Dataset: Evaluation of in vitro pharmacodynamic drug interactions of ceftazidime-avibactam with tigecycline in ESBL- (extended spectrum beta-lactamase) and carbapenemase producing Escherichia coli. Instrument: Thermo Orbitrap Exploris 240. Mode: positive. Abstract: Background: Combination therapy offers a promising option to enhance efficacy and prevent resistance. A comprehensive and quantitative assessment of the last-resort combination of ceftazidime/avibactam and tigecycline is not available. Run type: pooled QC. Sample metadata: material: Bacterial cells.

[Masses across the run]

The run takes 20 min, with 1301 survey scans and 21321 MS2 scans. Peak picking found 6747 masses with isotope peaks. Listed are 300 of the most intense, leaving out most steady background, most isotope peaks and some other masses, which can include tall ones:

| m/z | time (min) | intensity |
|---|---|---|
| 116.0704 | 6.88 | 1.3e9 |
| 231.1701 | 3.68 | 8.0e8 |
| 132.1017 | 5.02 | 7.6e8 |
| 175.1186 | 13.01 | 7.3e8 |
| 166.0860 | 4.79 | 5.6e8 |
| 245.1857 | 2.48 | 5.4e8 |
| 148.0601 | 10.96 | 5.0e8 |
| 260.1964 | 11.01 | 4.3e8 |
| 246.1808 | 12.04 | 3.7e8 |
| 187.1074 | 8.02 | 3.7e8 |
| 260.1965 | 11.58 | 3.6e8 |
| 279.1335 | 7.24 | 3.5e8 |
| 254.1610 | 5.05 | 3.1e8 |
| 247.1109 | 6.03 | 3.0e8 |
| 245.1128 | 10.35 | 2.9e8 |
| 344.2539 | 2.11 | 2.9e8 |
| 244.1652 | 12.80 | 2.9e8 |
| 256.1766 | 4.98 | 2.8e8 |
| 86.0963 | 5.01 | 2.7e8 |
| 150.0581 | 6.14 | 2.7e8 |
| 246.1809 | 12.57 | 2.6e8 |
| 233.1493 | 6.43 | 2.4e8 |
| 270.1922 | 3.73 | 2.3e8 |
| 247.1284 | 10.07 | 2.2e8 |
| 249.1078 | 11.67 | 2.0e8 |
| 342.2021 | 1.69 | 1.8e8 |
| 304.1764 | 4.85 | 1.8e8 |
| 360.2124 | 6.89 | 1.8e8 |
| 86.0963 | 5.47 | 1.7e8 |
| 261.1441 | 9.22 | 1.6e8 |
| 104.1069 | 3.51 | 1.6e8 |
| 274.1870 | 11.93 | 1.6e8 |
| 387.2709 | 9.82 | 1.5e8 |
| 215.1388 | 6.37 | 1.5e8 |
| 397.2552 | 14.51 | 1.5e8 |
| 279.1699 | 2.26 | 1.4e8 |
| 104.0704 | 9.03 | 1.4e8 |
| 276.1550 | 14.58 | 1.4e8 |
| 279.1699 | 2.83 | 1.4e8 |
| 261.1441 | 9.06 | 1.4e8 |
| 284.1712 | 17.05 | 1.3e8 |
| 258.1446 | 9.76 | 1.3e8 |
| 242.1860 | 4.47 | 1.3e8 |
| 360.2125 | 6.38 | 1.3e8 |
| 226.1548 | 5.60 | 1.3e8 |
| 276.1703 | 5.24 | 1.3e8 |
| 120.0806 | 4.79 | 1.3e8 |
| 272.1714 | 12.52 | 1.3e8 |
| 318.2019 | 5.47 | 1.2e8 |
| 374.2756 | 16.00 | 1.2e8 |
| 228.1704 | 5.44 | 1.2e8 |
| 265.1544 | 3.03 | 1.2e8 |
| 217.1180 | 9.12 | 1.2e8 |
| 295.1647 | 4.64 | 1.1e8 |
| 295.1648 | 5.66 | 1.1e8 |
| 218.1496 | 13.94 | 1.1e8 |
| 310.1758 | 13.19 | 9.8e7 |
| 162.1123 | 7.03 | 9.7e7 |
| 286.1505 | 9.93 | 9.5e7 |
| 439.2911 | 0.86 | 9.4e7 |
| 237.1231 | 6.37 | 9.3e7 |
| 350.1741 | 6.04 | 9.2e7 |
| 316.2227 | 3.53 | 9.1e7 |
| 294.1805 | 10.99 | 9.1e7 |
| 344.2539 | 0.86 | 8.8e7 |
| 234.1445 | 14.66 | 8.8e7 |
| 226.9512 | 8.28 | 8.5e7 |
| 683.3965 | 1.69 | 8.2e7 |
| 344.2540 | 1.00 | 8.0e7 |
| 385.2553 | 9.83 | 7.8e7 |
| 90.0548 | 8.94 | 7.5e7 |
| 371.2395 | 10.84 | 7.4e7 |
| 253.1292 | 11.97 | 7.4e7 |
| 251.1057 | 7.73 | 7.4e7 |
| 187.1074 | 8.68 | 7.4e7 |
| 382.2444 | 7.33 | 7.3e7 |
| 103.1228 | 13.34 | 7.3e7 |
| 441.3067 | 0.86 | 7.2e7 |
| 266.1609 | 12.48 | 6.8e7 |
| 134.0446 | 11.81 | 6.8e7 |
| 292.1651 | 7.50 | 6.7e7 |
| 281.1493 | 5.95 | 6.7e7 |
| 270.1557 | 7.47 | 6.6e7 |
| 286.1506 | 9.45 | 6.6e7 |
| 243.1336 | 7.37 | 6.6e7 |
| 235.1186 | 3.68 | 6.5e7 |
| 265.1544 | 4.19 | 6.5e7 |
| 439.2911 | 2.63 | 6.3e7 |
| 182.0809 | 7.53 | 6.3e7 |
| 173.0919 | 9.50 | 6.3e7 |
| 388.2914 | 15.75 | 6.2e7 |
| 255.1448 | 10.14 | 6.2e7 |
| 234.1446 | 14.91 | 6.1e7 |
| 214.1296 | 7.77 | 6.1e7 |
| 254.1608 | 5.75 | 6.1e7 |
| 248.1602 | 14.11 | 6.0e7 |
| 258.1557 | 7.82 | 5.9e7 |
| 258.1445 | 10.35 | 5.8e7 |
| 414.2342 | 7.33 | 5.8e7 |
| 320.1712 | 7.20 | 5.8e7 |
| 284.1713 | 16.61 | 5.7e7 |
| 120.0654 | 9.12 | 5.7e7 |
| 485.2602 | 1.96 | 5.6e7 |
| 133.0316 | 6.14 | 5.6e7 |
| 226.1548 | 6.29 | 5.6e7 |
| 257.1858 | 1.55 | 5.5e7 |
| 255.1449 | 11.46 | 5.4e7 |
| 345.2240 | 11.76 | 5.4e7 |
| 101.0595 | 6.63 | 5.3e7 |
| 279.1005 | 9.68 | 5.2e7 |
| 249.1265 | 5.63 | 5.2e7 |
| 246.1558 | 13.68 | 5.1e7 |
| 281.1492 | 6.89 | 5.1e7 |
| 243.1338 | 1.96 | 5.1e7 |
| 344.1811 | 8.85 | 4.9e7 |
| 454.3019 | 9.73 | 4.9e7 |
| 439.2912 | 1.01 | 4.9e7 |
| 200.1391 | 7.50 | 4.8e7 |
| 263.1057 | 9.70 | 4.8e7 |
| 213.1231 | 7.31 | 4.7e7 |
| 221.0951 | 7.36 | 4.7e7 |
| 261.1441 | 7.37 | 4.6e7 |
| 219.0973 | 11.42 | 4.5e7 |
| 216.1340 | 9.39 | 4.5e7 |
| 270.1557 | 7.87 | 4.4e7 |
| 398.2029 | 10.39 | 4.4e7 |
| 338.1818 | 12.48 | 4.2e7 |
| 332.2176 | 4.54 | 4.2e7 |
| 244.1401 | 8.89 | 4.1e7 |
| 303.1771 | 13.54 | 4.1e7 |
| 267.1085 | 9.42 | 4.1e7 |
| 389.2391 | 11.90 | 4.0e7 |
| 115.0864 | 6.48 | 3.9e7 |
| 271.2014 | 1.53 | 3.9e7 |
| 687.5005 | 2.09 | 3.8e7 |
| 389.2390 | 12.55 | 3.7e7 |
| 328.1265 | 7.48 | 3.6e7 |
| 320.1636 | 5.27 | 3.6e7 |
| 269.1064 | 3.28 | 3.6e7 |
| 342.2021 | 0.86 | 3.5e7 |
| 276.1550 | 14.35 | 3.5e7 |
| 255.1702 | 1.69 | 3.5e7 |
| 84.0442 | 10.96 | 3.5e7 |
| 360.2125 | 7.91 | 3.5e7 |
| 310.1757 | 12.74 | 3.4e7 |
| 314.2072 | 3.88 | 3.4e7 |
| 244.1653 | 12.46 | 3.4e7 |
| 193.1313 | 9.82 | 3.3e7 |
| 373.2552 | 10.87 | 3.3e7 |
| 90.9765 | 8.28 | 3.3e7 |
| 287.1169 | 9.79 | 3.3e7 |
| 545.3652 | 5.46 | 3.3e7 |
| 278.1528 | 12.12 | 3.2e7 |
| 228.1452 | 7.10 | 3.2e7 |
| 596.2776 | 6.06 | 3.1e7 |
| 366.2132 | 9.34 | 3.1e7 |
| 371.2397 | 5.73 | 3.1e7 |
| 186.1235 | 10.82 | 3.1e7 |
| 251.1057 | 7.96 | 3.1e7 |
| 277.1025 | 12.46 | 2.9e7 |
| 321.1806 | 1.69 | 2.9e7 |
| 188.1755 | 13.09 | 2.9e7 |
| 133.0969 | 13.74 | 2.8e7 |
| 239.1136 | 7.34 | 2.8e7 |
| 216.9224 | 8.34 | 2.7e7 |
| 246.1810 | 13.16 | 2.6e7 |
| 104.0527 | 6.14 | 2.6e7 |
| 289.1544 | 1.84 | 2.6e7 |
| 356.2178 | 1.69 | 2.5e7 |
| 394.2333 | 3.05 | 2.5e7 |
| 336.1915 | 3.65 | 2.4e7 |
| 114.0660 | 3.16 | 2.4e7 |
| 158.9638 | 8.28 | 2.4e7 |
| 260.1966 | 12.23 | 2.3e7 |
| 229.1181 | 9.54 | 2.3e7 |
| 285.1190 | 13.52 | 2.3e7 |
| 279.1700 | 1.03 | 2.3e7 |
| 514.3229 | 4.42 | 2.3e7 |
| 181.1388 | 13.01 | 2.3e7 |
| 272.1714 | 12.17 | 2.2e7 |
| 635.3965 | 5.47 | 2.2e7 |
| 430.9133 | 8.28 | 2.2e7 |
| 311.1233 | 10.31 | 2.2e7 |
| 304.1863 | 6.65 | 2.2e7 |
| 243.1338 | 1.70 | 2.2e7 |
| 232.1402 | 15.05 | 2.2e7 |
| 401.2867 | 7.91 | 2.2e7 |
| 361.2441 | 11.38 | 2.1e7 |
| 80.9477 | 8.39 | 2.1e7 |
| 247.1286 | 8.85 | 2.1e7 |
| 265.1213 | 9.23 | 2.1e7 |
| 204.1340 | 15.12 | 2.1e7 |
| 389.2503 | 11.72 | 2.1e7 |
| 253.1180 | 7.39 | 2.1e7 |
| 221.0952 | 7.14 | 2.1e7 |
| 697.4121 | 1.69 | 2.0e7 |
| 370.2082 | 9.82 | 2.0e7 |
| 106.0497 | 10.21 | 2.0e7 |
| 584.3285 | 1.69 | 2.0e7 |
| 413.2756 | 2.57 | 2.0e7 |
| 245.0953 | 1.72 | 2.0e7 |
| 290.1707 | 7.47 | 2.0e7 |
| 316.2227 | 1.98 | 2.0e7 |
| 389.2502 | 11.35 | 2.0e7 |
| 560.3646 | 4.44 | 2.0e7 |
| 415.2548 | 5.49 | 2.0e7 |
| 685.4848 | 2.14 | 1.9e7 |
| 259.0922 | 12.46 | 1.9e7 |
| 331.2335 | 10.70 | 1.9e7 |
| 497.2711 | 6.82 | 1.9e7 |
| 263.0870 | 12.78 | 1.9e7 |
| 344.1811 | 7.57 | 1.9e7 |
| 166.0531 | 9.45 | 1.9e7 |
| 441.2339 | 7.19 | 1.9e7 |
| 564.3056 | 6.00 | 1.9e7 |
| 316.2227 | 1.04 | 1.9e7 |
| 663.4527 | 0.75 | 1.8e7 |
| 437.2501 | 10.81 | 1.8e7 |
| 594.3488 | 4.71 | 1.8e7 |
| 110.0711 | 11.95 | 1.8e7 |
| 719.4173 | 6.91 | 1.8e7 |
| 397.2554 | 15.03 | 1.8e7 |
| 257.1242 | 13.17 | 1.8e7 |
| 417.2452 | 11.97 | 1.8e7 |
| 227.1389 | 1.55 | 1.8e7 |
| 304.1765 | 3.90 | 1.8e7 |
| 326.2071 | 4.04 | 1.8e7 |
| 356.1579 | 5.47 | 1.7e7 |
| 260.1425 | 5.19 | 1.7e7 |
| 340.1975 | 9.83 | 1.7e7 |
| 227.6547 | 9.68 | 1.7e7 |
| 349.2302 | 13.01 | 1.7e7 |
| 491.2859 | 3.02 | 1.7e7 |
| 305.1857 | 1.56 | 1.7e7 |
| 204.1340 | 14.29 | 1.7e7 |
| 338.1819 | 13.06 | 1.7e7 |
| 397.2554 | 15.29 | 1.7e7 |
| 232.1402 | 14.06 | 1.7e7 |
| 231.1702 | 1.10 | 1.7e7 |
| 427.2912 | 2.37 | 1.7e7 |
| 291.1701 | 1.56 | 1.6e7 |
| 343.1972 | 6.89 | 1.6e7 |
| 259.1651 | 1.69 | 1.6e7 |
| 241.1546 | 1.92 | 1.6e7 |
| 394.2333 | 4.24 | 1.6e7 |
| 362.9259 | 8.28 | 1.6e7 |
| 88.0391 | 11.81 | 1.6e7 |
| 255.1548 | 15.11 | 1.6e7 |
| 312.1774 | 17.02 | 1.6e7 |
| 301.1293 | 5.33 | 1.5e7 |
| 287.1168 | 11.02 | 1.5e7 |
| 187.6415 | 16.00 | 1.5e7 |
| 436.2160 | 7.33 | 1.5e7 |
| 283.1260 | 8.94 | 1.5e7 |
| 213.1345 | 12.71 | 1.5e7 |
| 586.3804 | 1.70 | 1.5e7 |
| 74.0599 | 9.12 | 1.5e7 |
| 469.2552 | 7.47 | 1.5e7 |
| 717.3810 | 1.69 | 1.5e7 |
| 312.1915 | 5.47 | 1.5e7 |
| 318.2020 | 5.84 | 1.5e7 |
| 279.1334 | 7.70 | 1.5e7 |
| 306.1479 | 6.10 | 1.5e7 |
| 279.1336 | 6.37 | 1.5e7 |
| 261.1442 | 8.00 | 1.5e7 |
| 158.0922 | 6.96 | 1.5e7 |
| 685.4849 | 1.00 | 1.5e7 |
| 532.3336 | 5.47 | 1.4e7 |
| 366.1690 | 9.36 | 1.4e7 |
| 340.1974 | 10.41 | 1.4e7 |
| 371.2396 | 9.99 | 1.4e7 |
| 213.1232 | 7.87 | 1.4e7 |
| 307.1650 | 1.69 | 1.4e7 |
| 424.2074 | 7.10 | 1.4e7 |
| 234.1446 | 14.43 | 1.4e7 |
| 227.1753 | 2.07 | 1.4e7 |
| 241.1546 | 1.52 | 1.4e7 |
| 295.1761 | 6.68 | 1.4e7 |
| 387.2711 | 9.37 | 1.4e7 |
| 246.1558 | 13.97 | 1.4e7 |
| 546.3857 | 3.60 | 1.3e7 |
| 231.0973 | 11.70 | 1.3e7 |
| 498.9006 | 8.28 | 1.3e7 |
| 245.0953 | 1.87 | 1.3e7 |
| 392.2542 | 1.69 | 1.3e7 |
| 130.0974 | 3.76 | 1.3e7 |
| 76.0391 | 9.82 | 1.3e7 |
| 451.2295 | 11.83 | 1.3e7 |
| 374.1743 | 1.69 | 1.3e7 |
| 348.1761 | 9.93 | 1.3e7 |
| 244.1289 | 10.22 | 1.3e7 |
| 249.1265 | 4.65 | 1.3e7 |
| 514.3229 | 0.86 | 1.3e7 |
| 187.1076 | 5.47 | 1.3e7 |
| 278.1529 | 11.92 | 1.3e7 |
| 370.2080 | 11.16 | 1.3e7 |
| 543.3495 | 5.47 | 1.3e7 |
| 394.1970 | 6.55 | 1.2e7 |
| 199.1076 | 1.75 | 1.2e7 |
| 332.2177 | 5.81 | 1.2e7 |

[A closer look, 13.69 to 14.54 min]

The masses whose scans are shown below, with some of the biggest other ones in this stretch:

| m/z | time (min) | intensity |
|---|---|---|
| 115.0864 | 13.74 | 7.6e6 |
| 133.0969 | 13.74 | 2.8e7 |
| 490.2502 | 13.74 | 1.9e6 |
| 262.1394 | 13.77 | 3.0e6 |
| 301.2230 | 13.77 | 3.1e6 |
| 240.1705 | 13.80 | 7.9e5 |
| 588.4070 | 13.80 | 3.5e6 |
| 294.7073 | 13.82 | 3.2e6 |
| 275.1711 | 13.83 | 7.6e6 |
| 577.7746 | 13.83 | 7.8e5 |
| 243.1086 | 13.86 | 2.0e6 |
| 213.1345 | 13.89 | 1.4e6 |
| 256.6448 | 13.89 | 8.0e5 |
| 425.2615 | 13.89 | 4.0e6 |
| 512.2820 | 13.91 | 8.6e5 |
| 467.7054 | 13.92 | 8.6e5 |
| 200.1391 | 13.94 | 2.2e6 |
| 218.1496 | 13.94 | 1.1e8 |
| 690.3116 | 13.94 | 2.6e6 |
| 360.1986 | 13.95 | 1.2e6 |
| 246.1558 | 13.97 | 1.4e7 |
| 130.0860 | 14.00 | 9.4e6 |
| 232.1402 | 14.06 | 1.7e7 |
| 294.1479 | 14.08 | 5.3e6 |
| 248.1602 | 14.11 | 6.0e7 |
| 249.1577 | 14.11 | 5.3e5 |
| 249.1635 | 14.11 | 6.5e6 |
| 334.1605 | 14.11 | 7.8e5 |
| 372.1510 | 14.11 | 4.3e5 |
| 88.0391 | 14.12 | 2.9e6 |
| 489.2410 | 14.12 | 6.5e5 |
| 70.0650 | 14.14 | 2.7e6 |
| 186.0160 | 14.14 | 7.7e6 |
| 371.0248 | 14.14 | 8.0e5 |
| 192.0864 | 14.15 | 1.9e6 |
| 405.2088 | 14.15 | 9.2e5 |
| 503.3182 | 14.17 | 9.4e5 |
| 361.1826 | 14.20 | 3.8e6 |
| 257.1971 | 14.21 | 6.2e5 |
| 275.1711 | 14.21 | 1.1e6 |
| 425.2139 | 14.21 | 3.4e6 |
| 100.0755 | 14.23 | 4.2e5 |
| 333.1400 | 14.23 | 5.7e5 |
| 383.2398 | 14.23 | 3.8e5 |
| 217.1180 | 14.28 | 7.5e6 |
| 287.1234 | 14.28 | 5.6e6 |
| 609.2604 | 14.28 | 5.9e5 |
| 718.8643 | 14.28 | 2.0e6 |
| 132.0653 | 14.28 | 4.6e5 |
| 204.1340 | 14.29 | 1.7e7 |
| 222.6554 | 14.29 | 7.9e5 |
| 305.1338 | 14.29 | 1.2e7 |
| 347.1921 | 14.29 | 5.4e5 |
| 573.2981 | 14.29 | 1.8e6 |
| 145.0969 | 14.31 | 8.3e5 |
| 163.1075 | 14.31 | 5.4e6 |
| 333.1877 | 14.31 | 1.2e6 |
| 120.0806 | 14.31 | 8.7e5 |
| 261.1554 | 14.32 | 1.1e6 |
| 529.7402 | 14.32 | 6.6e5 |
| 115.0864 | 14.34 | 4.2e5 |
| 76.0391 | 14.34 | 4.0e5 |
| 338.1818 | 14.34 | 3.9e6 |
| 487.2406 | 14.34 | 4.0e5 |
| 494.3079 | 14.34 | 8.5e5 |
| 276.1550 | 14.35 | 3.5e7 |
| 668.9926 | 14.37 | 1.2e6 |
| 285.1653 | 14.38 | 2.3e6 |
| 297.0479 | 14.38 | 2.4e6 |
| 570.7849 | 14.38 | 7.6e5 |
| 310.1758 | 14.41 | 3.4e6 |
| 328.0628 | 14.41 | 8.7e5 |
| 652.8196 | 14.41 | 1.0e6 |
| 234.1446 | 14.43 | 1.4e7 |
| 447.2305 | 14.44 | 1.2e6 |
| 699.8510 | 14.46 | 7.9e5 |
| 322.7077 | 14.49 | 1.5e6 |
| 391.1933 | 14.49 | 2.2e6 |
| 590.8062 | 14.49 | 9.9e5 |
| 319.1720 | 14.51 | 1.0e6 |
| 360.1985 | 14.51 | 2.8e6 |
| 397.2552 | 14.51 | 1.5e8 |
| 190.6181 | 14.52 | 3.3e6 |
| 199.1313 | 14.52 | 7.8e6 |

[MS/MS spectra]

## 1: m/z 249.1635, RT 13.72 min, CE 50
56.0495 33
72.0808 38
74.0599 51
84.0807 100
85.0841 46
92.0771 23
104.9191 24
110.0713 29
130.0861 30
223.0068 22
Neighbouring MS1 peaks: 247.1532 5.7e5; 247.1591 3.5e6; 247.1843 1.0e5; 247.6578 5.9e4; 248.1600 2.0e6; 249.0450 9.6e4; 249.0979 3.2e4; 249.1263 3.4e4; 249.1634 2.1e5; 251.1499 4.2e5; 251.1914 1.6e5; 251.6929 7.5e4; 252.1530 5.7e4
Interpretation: Ion C10H22N3O4+, likely [M+H]+ of C10H21N3O4; structure open. Likely class: Carboxylic acids and derivatives. The selected precursor is its M+1 isotope peak.

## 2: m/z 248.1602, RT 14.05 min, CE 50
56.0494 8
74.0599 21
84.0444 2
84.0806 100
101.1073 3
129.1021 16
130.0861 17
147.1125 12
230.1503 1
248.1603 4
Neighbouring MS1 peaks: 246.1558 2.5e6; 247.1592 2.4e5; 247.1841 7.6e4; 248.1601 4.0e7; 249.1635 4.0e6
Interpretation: Likely Thr-Lys, CC(O)C(N)C(=O)NC(CCCCN)C(=O)O or a close isomer (C10H21N3O4, [M+H]+). Likely class: Carboxylic acids and derivatives.
Fragment ions:
- 248.1603 = C10H22N3O4+ precursor
- 147.1125 = C6H15N2O2+
- 130.0861 = C6H12NO2+
- 129.1021 = C6H13N2O+
- 84.0806 = C5H10N+
- 74.0599 = C3H8NO+
- 56.0494 = C3H6N+

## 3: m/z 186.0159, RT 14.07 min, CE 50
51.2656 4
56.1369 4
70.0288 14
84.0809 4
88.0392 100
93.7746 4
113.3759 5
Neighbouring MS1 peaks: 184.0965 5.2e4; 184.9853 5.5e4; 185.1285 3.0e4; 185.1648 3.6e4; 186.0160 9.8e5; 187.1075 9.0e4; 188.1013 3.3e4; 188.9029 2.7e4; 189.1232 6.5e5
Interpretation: Likely O-phosphoserine, NC(COP(=O)(O)O)C(=O)O (C3H8NO6P, [M+H]+).
Candidates for C3H8NO6P [M+H]+, with the chance of each:
- O-phosphoserine, NC(COP(=O)(O)O)C(=O)O (0.89)
- other (0.11)
Fragment ions:
- 88.0392 = C3H6NO2+ loss of H3PO4
- 70.0288 = C3H4NO+

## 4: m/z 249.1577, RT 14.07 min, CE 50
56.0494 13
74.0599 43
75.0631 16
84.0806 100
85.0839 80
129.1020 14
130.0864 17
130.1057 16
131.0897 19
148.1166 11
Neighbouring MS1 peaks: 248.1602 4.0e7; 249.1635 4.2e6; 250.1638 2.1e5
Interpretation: By mass alone: 130.0864 C6H12NO2+, 129.1020 C6H13N2O+, 84.0806 C5H10N+, 74.0599 C3H8NO+, 56.0494 C3H6N+. No confident formula. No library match. The spectrum may be mixed.

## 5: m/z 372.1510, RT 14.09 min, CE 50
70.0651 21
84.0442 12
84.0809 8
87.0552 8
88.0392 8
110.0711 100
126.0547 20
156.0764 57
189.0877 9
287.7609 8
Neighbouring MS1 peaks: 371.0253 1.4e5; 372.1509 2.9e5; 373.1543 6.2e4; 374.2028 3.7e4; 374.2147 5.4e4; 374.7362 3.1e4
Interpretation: [M+H]+ of C14H21N5O7; a weak lead is NC(CO)C(=O)NC(CCC(=O)O)C(=O)NC(Cc1cnc[nH]1)C(=O)O or something close to it.
Candidates for C14H21N5O7 [M+H]+, with the chance of each:
- NC(CO)C(=O)NC(CCC(=O)O)C(=O)NC(Cc1cnc[nH]1)C(=O)O (0.25)
- other (0.75)
Fragment ions:
- 189.0877 = C7H13N2O4+
- 156.0764 = C6H10N3O2+
- 126.0547 = C6H8NO2+
- 110.0711 = C5H8N3+
- 88.0392 = C3H6NO2+
- 87.0552 = C3H7N2O+
- 84.0809 = C5H10N+
- 84.0442 = C4H6NO+
- 70.0651 = C4H8N+

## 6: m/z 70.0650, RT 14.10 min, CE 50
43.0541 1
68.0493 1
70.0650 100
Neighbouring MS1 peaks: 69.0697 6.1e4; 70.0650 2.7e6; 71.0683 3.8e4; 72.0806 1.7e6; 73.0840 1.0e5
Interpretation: Ion formula C4H8N+; adduct and structure open. Possibly formed in the source.
Fragment ions:
- 70.0650 = C4H8N+ precursor
- 43.0541 = C3H7+ loss of HCN

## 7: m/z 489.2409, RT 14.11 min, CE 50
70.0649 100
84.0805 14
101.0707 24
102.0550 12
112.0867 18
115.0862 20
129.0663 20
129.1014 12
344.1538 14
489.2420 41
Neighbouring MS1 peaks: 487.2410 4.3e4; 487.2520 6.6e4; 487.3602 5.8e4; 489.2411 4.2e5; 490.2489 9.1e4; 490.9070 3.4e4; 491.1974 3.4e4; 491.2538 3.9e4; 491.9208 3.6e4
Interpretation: Ion C18H33N8O8+, likely [M+H]+ of C18H32N8O8; structure open.
Fragment ions:
- 489.2420 = C18H33N8O8+ precursor
- 344.1538 = C11H20N8O5+•
- 129.1014 = C6H13N2O+
- 129.0663 = C5H9N2O2+
- 115.0862 = C5H11N2O+
- 112.0867 = C5H10N3+
- 102.0550 = C4H8NO2+
- 101.0707 = C4H9N2O+
- 84.0805 = C5H10N+
- 70.0649 = C4H8N+

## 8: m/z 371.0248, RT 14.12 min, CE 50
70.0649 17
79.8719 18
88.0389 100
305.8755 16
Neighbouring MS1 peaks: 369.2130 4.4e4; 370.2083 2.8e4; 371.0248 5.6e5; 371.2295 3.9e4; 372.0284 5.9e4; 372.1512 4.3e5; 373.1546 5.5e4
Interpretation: Comes out with scan 3, and together they fit one molecule, C3H8NO6P, as [M+H]+ there and [2M+H]+ here. Likely O-phosphoserine, NC(COP(=O)(O)O)C(=O)O (C3H8NO6P, [2M+H]+). Another ion of the same compound would help confirm this.
Fragment ions:
- 88.0389 = C3H6NO2+
- 70.0649 = C4H8N+

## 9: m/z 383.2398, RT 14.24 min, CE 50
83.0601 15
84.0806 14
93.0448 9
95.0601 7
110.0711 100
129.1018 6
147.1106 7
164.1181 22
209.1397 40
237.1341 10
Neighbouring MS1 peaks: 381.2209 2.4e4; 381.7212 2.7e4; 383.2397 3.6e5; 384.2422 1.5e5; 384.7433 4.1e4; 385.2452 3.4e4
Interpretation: Ion C17H31N6O4+, likely [M+H]+ of C17H30N6O4; structure open. Likely class: Polypeptides.
Candidates for C17H30N6O4 [M+H]+, with the chance of each:
- CC(C)C(NC(=O)C(N)Cc1cnc[nH]1)C(=O)NC(CCCCN)C(=O)O (0.49)
- other (0.51)
Fragment ions:
- 237.1341 = C11H17N4O2+
- 209.1397 = C10H17N4O+
- 164.1181 = C9H14N3+
- 129.1018 = C6H13N2O+
- 110.0711 = C5H8N3+
- 95.0601 = C5H7N2+
- 93.0448 = C5H5N2+
- 84.0806 = C5H10N+
- 83.0601 = C4H7N2+

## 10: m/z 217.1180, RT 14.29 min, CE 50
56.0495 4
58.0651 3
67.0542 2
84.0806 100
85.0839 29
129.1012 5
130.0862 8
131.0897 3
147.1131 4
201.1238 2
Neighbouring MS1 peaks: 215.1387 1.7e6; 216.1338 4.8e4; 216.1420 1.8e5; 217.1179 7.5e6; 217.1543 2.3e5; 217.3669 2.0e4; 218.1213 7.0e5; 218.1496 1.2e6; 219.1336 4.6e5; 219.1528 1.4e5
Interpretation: Ion C9H17N2O4+, likely [M+H]+ of C9H16N2O4; structure open. Likely class: Carboxylic acids and derivatives.
Fragment ions:
- 147.1131 = C6H15N2O2+ loss of C3H2O2
- 130.0862 = C6H12NO2+ loss of C3H5NO2
- 129.1012 = C6H13N2O+ loss of C3H4O3
- 84.0806 = C5H10N+
- 56.0495 = C3H6N+

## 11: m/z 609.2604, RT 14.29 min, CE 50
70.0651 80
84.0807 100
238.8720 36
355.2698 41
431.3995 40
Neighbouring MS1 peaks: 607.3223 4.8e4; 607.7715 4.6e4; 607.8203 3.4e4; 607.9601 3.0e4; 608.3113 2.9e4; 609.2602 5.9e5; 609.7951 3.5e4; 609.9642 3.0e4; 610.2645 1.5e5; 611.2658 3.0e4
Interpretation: Ion formula probably C24H41N4O14+.
Fragment ions:
- 355.2698 = C18H35N4O3+
- 84.0807 = C5H10N+
- 70.0651 = C4H8N+

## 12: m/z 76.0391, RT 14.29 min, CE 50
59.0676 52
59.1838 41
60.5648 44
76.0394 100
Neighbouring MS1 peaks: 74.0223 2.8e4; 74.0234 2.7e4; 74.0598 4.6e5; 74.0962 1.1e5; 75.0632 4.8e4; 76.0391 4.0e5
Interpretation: Ion formula probably C2H6NO2+. A better scan would help confirm this.

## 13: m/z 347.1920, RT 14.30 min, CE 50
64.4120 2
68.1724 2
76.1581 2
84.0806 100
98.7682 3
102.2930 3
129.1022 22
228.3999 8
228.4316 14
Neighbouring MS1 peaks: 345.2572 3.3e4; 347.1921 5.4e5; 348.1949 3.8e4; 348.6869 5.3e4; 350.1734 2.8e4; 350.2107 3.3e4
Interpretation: Ion formula probably C14H27N4O6+.
Candidates for C14H26N4O6 [M+H]+, with the chance of each:
- Lys-Glu-Ala, CC(NC(=O)C(CCC(=O)O)NC(=O)C(N)CCCCN)C(=O)O (0.11)
- Lys-Ala-Glu, CC(NC(=O)C(N)CCCCN)C(=O)NC(CCC(=O)O)C(=O)O (0.04)
- other (0.85)
Fragment ions:
- 129.1022 = C6H13N2O+
- 84.0806 = C5H10N+

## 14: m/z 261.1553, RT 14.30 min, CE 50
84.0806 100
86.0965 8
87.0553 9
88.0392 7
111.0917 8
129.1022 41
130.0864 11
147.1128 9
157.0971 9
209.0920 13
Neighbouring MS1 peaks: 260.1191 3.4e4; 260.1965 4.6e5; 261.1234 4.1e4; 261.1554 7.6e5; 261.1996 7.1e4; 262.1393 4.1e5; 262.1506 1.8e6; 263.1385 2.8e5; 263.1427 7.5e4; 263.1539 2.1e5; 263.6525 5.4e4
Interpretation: [M+H]+ of C10H20N4O4; a weak lead is Asparaginyl-Lysine, NCCCCC(NC(=O)C(N)CC(N)=O)C(=O)O or something close to it. Likely class: Carboxylic acids and derivatives.
Fragment ions:
- 157.0971 = C7H13N2O2+
- 147.1128 = C6H15N2O2+
- 130.0864 = C6H12NO2+
- 129.1022 = C6H13N2O+
- 111.0917 = C6H11N2+
- 88.0392 = C3H6NO2+
- 87.0553 = C3H7N2O+
- 86.0965 = C5H12N+
- 84.0806 = C5H10N+

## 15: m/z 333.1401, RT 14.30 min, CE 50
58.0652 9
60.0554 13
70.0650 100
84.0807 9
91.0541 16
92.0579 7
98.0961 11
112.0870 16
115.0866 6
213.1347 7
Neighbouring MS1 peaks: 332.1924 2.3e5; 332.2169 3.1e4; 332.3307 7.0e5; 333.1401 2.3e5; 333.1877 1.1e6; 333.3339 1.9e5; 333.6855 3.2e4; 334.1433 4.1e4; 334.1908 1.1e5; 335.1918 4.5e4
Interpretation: Tentative formulas, best first: C12H21N4O7+ 0.85. The first would be C12H20N4O7 as [M+H]+. Under C12H21N4O7+: fragments: 213.1347 C9H17N4O2+, 115.0866 C5H11N2O+, 112.0870 C5H10N3+, 98.0961 C6H12N+, 91.0541 C7H7+, 84.0807 C5H10N+, 70.0650 C4H8N+, 58.0652 C3H8N+. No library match. The spectrum may be mixed.

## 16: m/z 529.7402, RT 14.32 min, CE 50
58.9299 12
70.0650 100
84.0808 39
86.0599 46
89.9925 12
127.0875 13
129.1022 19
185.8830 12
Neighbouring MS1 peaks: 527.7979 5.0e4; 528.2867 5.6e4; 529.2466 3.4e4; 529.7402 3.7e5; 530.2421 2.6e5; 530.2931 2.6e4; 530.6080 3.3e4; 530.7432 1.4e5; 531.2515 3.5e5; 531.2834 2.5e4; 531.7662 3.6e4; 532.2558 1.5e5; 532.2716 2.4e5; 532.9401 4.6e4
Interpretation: By mass alone: 129.1022 C6H13N2O+, 86.0599 C4H8NO+, 84.0808 C5H10N+, 70.0650 C4H8N+. No confident formula. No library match.

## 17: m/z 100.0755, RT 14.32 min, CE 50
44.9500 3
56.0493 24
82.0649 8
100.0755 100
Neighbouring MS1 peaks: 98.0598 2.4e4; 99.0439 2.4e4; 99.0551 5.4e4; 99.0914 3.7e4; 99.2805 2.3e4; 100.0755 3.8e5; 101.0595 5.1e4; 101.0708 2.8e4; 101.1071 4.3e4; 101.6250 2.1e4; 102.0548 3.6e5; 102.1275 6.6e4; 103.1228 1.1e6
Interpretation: Ion formula C5H10NO+; adduct and structure open.
Fragment ions:
- 100.0755 = C5H10NO+ precursor
- 82.0649 = C5H8N+ loss of H2O
- 56.0493 = C3H6N+ loss of C2H4O

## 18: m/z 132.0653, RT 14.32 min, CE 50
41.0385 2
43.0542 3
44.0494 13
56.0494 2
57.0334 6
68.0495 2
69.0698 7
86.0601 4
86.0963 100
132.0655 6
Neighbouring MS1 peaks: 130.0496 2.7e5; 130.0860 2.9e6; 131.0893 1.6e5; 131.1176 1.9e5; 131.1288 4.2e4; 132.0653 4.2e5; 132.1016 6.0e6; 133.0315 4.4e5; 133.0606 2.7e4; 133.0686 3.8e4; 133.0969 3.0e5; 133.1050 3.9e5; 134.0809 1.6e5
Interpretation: Ion formula C5H10NO3+; adduct and structure open. Much of the strong signal is not assigned to this ion. The spectrum may be mixed.

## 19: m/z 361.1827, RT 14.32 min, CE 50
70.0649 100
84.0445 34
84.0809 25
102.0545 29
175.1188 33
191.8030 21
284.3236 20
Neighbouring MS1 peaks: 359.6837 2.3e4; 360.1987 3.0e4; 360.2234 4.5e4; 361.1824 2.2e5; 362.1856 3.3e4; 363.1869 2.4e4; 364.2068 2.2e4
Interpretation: Ion C13H25N6O6+, likely [M+H]+ of C13H24N6O6; structure open. Likely class: Polypeptides. A better scan would help confirm this.
Candidates for C13H24N6O6 [M+H]+, with the chance of each:
- GER, NCC(=O)NC(CCC(=O)O)C(=O)NC(CCCN=C(N)N)C(=O)O (0.44)
- other (0.56)
Fragment ions:
- 175.1188 = C6H15N4O2+
- 102.0545 = C4H8NO2+
- 84.0809 = C5H10N+
- 84.0445 = C4H6NO+
- 70.0649 = C4H8N+

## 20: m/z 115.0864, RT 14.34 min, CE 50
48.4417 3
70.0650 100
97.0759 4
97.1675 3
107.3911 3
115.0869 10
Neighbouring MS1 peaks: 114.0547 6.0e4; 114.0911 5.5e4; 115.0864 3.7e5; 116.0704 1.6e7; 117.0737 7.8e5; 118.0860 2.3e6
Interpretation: Ion formula C5H11N2O+; adduct and structure open. Likely class: Carboxylic acids and derivatives.
Candidates, with the chance of each:
- 3-aminopiperidin-2-one, NC1CCCNC1=O as [M+H]+ (0.27)
- Ornithine, NCCCC(N)C(=O)O as [M+H-H2O]+ (0.27)
- prolinamide, NC(=O)C1CCCN1 as [M+H]+ (0.07)
- other (0.39)
Fragment ions:
- 115.0869 = C5H11N2O+ precursor
- 97.0759 = C5H9N2+ loss of H2O
- 70.0650 = C4H8N+ loss of CH3NO

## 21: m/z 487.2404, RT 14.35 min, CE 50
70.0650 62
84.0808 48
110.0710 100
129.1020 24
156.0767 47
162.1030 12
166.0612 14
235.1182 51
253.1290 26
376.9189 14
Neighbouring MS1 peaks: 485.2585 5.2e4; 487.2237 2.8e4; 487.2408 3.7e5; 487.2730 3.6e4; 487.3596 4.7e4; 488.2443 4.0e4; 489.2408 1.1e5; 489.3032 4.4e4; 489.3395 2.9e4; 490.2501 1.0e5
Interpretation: Ion C22H31N8O5+, likely [M+H]+ of C22H30N8O5; structure open.
Candidates for C22H30N8O5 [M+H]+, with the chance of each:
- O=C(O)C(Cc1cnc[nH]1)NC(=O)C1CCCN1C(=O)C(Cc1cnc[nH]1)NC(=O)C1CCCN1 (in silico) (0.14)
- NC(Cc1cnc[nH]1)C(=O)N1CCCC1C(=O)N1CCCC1C(=O)NC(Cc1cnc[nH]1)C(=O)O (in silico) (0.04)
- other (0.82)
Fragment ions:
- 253.1290 = C11H17N4O3+
- 235.1182 = C11H15N4O2+
- 166.0612 = C7H8N3O2+
- 162.1030 = C9H12N3+
- 156.0767 = C6H10N3O2+
- 129.1020 = C6H13N2O+
- 110.0710 = C5H8N3+
- 84.0808 = C5H10N+
- 70.0650 = C4H8N+

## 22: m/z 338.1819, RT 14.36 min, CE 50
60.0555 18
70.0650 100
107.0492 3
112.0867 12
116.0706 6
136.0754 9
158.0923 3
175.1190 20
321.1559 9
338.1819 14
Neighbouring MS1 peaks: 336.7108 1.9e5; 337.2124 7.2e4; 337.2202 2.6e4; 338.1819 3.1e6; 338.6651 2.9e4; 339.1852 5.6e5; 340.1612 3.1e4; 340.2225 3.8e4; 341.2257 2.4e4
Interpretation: [M+H]+ of C15H23N5O4; a weak lead is Arginyltyrosine, N=C(N)NCCCC(N)C(=O)NC(Cc1ccc(O)cc1)C(=O)O or something close to it. Likely class: Carboxylic acids and derivatives.
Candidates for C15H23N5O4 [M+H]+, with the chance of each:
- Arginyltyrosine, N=C(N)NCCCC(N)C(=O)NC(Cc1ccc(O)cc1)C(=O)O (0.13)
- Kyotorphin, N=C(N)NCCCC(NC(=O)C(N)Cc1ccc(O)cc1)C(=O)O (0.10)
- other (0.77)
Fragment ions:
- 338.1819 = C15H24N5O4+ precursor
- 321.1559 = C15H21N4O4+ loss of NH3
- 175.1190 = C6H15N4O2+
- 136.0754 = C8H10NO+
- 116.0706 = C5H10NO2+
- 112.0867 = C5H10N3+
- 70.0650 = C4H8N+

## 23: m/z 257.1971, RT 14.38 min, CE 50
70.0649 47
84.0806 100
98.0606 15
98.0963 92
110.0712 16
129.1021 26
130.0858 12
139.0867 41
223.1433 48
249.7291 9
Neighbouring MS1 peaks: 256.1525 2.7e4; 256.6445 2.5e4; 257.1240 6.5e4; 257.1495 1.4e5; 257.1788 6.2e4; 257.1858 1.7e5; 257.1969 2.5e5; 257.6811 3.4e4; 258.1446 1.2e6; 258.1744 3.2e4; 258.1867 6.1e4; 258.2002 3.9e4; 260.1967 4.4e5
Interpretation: Ion formula C12H25N4O2+; adduct and structure open. Likely class: Carboxylic acids and derivatives.
Fragment ions:
- 139.0867 = C7H11N2O+
- 130.0858 = C6H12NO2+
- 129.1021 = C6H13N2O+
- 110.0712 = C5H8N3+
- 98.0963 = C6H12N+
- 98.0606 = C5H8NO+
- 84.0806 = C5H10N+
- 70.0649 = C4H8N+

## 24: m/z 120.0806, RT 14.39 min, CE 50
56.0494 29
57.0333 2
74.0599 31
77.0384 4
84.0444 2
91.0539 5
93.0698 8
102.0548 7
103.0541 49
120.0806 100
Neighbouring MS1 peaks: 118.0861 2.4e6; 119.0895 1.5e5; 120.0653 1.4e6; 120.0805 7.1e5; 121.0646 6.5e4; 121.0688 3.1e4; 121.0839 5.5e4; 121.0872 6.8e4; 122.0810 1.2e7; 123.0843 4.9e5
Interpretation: Ion formula C8H10N+; adduct and structure open. Possibly formed in the source.
Fragment ions:
- 120.0806 = C8H10N+ precursor
- 103.0541 = C8H7+ loss of NH3
- 93.0698 = C7H9+ loss of HCN
- 91.0539 = C7H7+ loss of CH3N
- 77.0384 = C6H5+ loss of C2H5N
- 56.0494 = C3H6N+ loss of C5H4

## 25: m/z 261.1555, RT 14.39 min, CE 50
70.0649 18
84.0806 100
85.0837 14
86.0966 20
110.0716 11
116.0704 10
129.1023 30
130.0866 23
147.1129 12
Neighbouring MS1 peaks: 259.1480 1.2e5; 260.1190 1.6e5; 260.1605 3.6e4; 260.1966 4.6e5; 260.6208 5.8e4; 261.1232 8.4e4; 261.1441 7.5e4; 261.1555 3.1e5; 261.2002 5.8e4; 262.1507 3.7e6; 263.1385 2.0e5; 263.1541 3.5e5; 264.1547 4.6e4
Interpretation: Ion C10H21N4O4+, likely [M+H]+ of C10H20N4O4; structure open.
Fragment ions:
- 147.1129 = C6H15N2O2+
- 130.0866 = C6H12NO2+
- 129.1023 = C6H13N2O+
- 116.0704 = C5H10NO2+
- 110.0716 = C5H8N3+
- 86.0966 = C5H12N+
- 84.0806 = C5H10N+
- 70.0649 = C4H8N+

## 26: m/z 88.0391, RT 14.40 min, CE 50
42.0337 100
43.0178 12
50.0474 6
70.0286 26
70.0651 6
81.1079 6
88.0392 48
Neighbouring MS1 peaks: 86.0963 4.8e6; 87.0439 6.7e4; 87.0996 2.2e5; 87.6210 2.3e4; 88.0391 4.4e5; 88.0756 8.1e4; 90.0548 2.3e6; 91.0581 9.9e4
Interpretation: This mass peaks at the same time as that of scan 3, whose fragments include this mass, so it may be a piece broken off in the ion source. Without that clue: Ion formula C3H6NO2+; adduct and structure open. Likely class: Carboxylic acids and derivatives. Possibly formed in the source.
Fragment ions:
- 88.0392 = C3H6NO2+ precursor
- 70.0286 = C3H4NO+ loss of H2O
- 43.0178 = C2H3O+ loss of CH3NO
- 42.0337 = C2H4N+ loss of CH2O2

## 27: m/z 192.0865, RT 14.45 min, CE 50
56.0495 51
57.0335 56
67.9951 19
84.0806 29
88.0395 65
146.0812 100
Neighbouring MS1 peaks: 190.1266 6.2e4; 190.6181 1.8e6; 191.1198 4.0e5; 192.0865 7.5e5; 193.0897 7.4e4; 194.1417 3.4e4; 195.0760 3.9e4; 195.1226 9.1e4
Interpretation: Ion C7H14NO5+, likely [M+H]+ of C7H13NO5; structure open. Likely class: Carboxylic acids and derivatives.
Candidates for C7H13NO5 [M+H]+, with the chance of each:
- CC(NC(C(=O)O)C(C)O)C(=O)O (0.23)
- CC(CO)NC(CC(=O)O)C(=O)O (0.08)
- other (0.69)
Fragment ions:
- 146.0812 = C6H12NO3+ loss of CH2O2
- 88.0395 = C3H6NO2+
- 84.0806 = C5H10N+
- 57.0335 = C3H5O+
- 56.0495 = C3H6N+

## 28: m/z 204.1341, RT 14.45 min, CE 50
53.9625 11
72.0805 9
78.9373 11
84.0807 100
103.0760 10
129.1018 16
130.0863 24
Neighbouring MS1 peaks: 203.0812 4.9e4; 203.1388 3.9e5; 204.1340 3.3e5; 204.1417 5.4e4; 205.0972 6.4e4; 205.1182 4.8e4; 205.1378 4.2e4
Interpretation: Ion C8H18N3O3+, likely [M+H]+ of C8H17N3O3; structure open. Likely class: Carboxylic acids and derivatives.
Candidates for C8H17N3O3 [M+H]+, with the chance of each:
- GK dipeptide, NCCCCC(NC(=O)CN)C(=O)O (0.51)
- lysylglycine, NCCCCC(N)C(=O)NCC(=O)O (0.10)
- other (0.39)
Fragment ions:
- 130.0863 = C6H12NO2+ loss of C2H6N2O
- 129.1018 = C6H13N2O+ loss of C2H5NO2
- 103.0760 = C5H11O2+
- 84.0807 = C5H10N+
- 72.0805 = C4H10N+

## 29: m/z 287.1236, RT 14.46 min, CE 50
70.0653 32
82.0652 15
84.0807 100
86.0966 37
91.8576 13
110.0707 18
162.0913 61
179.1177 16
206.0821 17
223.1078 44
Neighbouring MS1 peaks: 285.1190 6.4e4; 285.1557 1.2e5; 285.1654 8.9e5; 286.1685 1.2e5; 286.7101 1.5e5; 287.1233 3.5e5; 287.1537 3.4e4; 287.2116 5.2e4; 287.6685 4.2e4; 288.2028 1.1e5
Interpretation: Ion formula probably C12H19N2O6+.
Fragment ions:
- 223.1078 = C11H15N2O3+ loss of CH2O2 + H2O
- 179.1177 = C10H15N2O+
- 162.0913 = C10H12NO+
- 86.0966 = C5H12N+
- 84.0807 = C5H10N+
- 82.0652 = C5H8N+
- 70.0653 = C4H8N+

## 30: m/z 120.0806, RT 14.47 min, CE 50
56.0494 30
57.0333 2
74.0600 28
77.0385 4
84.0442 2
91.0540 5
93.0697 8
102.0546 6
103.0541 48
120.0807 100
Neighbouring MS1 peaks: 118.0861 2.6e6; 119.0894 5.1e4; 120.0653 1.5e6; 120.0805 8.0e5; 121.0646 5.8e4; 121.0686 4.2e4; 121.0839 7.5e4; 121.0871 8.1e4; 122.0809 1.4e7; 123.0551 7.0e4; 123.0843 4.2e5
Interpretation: Ion formula C8H10N+; adduct and structure open. Possibly formed in the source.
Fragment ions:
- 120.0807 = C8H10N+ precursor
- 103.0541 = C8H7+ loss of NH3
- 93.0697 = C7H9+ loss of HCN
- 91.0540 = C7H7+ loss of CH3N
- 77.0385 = C6H5+ loss of C2H5N
- 56.0494 = C3H6N+ loss of C5H4

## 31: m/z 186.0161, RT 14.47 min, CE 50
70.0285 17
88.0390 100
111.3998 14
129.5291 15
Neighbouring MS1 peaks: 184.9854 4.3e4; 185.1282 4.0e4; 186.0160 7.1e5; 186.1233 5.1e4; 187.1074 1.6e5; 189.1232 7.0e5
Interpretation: Likely O-phosphoserine, NC(COP(=O)(O)O)C(=O)O (C3H8NO6P, [M+H]+).
Candidates for C3H8NO6P [M+H]+, with the chance of each:
- O-phosphoserine, NC(COP(=O)(O)O)C(=O)O (0.89)
- other (0.11)
Fragment ions:
- 88.0390 = C3H6NO2+ loss of H3PO4
- 70.0285 = C3H4NO+

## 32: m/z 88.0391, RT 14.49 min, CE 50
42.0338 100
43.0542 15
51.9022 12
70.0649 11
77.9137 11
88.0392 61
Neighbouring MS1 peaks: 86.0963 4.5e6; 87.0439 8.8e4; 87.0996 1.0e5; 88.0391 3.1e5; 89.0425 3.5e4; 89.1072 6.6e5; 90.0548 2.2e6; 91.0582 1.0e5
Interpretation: This mass peaks at the same time as that of scan 3, whose fragments include this mass, so it may be a piece broken off in the ion source. Going by this scan only: Ion formula C3H6NO2+; adduct and structure open. Possibly formed in the source.
Fragment ions:
- 88.0392 = C3H6NO2+ precursor
- 42.0338 = C2H4N+ loss of CH2O2

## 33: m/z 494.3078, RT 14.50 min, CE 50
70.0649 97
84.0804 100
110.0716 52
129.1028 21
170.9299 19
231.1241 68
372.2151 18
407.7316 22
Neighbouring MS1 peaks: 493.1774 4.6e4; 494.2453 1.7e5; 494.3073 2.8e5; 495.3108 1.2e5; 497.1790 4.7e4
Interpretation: Ion C23H40N7O5+, likely [M+H]+ of C23H39N7O5; structure open. Likely class: Polypeptides.
Candidates for C23H39N7O5 [M+H]+, with the chance of each:
- CCC(C)C(NC(=O)C1CCCN1C(=O)C(Cc1cnc[nH]1)NC(=O)C(N)CCCCN)C(=O)O (in silico) (0.06)
- CC(C)CC(NC(=O)C1CCCN1C(=O)C(Cc1cnc[nH]1)NC(=O)C(N)CCCCN)C(=O)O (in silico) (0.06)
- other (0.88)
Fragment ions:
- 372.2151 = C20H28N4O3+•
- 231.1241 = C12H15N4O+
- 129.1028 = C6H13N2O+
- 110.0716 = C5H8N3+
- 84.0804 = C5H10N+
- 70.0649 = C4H8N+

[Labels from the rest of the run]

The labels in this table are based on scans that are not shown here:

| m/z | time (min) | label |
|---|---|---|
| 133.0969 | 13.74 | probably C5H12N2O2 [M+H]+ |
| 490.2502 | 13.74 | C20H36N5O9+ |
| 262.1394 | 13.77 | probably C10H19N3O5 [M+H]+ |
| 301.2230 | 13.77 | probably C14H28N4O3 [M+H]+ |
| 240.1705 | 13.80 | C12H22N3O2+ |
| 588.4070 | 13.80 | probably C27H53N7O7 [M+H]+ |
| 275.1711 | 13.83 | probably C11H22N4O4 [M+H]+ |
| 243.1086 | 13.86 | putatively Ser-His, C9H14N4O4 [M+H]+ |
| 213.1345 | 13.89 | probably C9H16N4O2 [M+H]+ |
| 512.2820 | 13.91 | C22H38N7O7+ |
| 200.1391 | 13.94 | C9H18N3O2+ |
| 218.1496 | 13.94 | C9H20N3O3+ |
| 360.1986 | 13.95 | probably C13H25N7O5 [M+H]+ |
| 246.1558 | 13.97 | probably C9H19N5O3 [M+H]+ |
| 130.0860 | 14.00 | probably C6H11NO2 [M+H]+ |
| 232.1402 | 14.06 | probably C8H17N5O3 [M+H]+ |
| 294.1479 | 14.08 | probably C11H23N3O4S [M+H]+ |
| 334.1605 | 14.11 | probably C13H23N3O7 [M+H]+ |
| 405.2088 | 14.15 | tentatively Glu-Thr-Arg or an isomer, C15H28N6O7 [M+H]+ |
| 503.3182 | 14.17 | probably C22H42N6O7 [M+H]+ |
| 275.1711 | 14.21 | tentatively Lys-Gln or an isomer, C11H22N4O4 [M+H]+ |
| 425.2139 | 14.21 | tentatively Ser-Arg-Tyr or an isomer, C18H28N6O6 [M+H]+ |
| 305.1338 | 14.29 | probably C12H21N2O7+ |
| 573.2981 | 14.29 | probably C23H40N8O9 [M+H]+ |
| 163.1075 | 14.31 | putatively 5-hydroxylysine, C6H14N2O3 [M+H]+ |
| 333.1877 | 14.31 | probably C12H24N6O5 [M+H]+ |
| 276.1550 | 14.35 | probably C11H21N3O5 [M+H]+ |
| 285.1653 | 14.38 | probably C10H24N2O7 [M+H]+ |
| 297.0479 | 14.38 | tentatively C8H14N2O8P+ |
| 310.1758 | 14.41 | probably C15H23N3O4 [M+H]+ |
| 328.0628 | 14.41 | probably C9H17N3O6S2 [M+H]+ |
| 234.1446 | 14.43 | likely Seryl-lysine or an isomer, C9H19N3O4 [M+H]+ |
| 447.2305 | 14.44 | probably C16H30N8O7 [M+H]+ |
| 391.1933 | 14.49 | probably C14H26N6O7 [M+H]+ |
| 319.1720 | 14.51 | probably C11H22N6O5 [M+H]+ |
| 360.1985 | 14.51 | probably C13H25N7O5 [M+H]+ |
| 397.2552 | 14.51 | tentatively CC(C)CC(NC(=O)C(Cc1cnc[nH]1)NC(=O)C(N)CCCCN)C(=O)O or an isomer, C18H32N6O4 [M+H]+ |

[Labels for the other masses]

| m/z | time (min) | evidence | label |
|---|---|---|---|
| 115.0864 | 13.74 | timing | probably [M+H-H2O]+ of the molecule that gives 133.0969 (C5H12N2O2) |
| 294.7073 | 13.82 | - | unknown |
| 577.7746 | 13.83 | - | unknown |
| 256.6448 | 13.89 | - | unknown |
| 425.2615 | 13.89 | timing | probably [2M+H]+ of the molecule that gives 213.1345 (C9H16N4O2) |
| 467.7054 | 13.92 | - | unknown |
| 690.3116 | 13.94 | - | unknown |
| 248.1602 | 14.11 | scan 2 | likely Thr-Lys or an isomer, C10H21N3O4 [M+H]+ |
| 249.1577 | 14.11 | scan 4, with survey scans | probably an isotope peak of 248.1602 |
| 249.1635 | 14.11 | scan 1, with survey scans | probably an isotope peak of 248.1602 |
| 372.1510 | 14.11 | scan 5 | tentatively NC(CO)C(=O)NC(CCC(=O)O)C(=O)NC(Cc1cnc[nH]1)C(=O)O or an isomer, C14H21N5O7 [M+H]+ |
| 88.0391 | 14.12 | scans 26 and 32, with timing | C3H6NO2+, probably an in-source fragment of the molecule that gives 186.0160 (likely O-phosphoserine) |
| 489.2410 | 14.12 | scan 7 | probably C18H32N8O8 [M+H]+ |
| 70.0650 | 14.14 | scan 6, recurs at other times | C4H8N+ (perhaps background, or a peak's tail) |
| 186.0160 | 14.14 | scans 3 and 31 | likely O-phosphoserine, C3H8NO6P [M+H]+ |
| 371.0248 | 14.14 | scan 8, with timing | probably [2M+H]+ of the molecule that gives 186.0160 (likely O-phosphoserine) |
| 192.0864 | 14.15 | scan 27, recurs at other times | probably C7H13NO5 [M+H]+ (perhaps background, or a peak's tail) |
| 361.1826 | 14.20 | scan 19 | probably C13H24N6O6 [M+H]+ |
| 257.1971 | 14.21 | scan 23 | C12H25N4O2+ |
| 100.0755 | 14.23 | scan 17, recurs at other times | C5H10NO+ (perhaps background, or a peak's tail) |
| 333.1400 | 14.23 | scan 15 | unknown |
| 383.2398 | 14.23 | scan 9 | probably C17H30N6O4 [M+H]+ |
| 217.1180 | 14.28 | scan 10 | probably C9H16N2O4 [M+H]+ |
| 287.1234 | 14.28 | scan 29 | tentatively C12H19N2O6+ |
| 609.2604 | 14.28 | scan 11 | tentatively C24H41N4O14+ |
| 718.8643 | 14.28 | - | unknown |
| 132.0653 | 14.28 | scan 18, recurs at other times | probably C5H10NO3+ (the spectrum may be mixed) (perhaps background, or a peak's tail) |
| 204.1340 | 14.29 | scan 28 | probably C8H17N3O3 [M+H]+ |
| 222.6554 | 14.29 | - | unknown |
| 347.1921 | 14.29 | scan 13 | tentatively C14H27N4O6+ |
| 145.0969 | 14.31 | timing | probably [M+H-H2O]+ of the molecule that gives 163.1075 (putatively 5-hydroxylysine) |
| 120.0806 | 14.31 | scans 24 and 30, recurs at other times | C8H10N+ (perhaps background, or a peak's tail) |
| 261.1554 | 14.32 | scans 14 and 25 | tentatively Asparaginyl-Lysine or an isomer, C10H20N4O4 [M+H]+ |
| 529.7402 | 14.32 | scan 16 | unknown |
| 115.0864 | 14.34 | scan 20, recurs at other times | C5H11N2O+ (perhaps background, or a peak's tail) |
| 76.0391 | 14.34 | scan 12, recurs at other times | tentatively C2H6NO2+ (perhaps background, or a peak's tail) |
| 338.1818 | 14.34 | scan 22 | tentatively Arginyltyrosine or an isomer, C15H23N5O4 [M+H]+ |
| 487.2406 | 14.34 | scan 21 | probably C22H30N8O5 [M+H]+ |
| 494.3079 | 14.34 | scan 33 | probably C23H39N7O5 [M+H]+ |
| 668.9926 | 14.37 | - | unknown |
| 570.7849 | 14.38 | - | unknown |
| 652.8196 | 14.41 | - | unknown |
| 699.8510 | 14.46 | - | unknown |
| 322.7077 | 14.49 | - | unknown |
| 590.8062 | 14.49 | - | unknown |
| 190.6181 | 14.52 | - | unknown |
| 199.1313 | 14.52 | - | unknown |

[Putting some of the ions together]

- At 13.74 min, 2 masses probably come from one molecule, C5H12N2O2: 133.0969 [M+H]+ and 115.0864 [M+H-H2O]+.
- At 13.89 min, 2 masses probably come from one molecule, C9H16N4O2: 213.1345 [M+H]+ and 425.2615 [2M+H]+.
- At 14.14 min, 3 masses probably come from one molecule, likely O-phosphoserine (C3H8NO6P): 186.0160 [M+H]+, 371.0248 [2M+H]+ and 88.0391 fragment.
- At 14.31 min, 2 masses probably come from one molecule, putatively 5-hydroxylysine (C6H14N2O3): 163.1075 [M+H]+ and 145.0969 [M+H-H2O]+.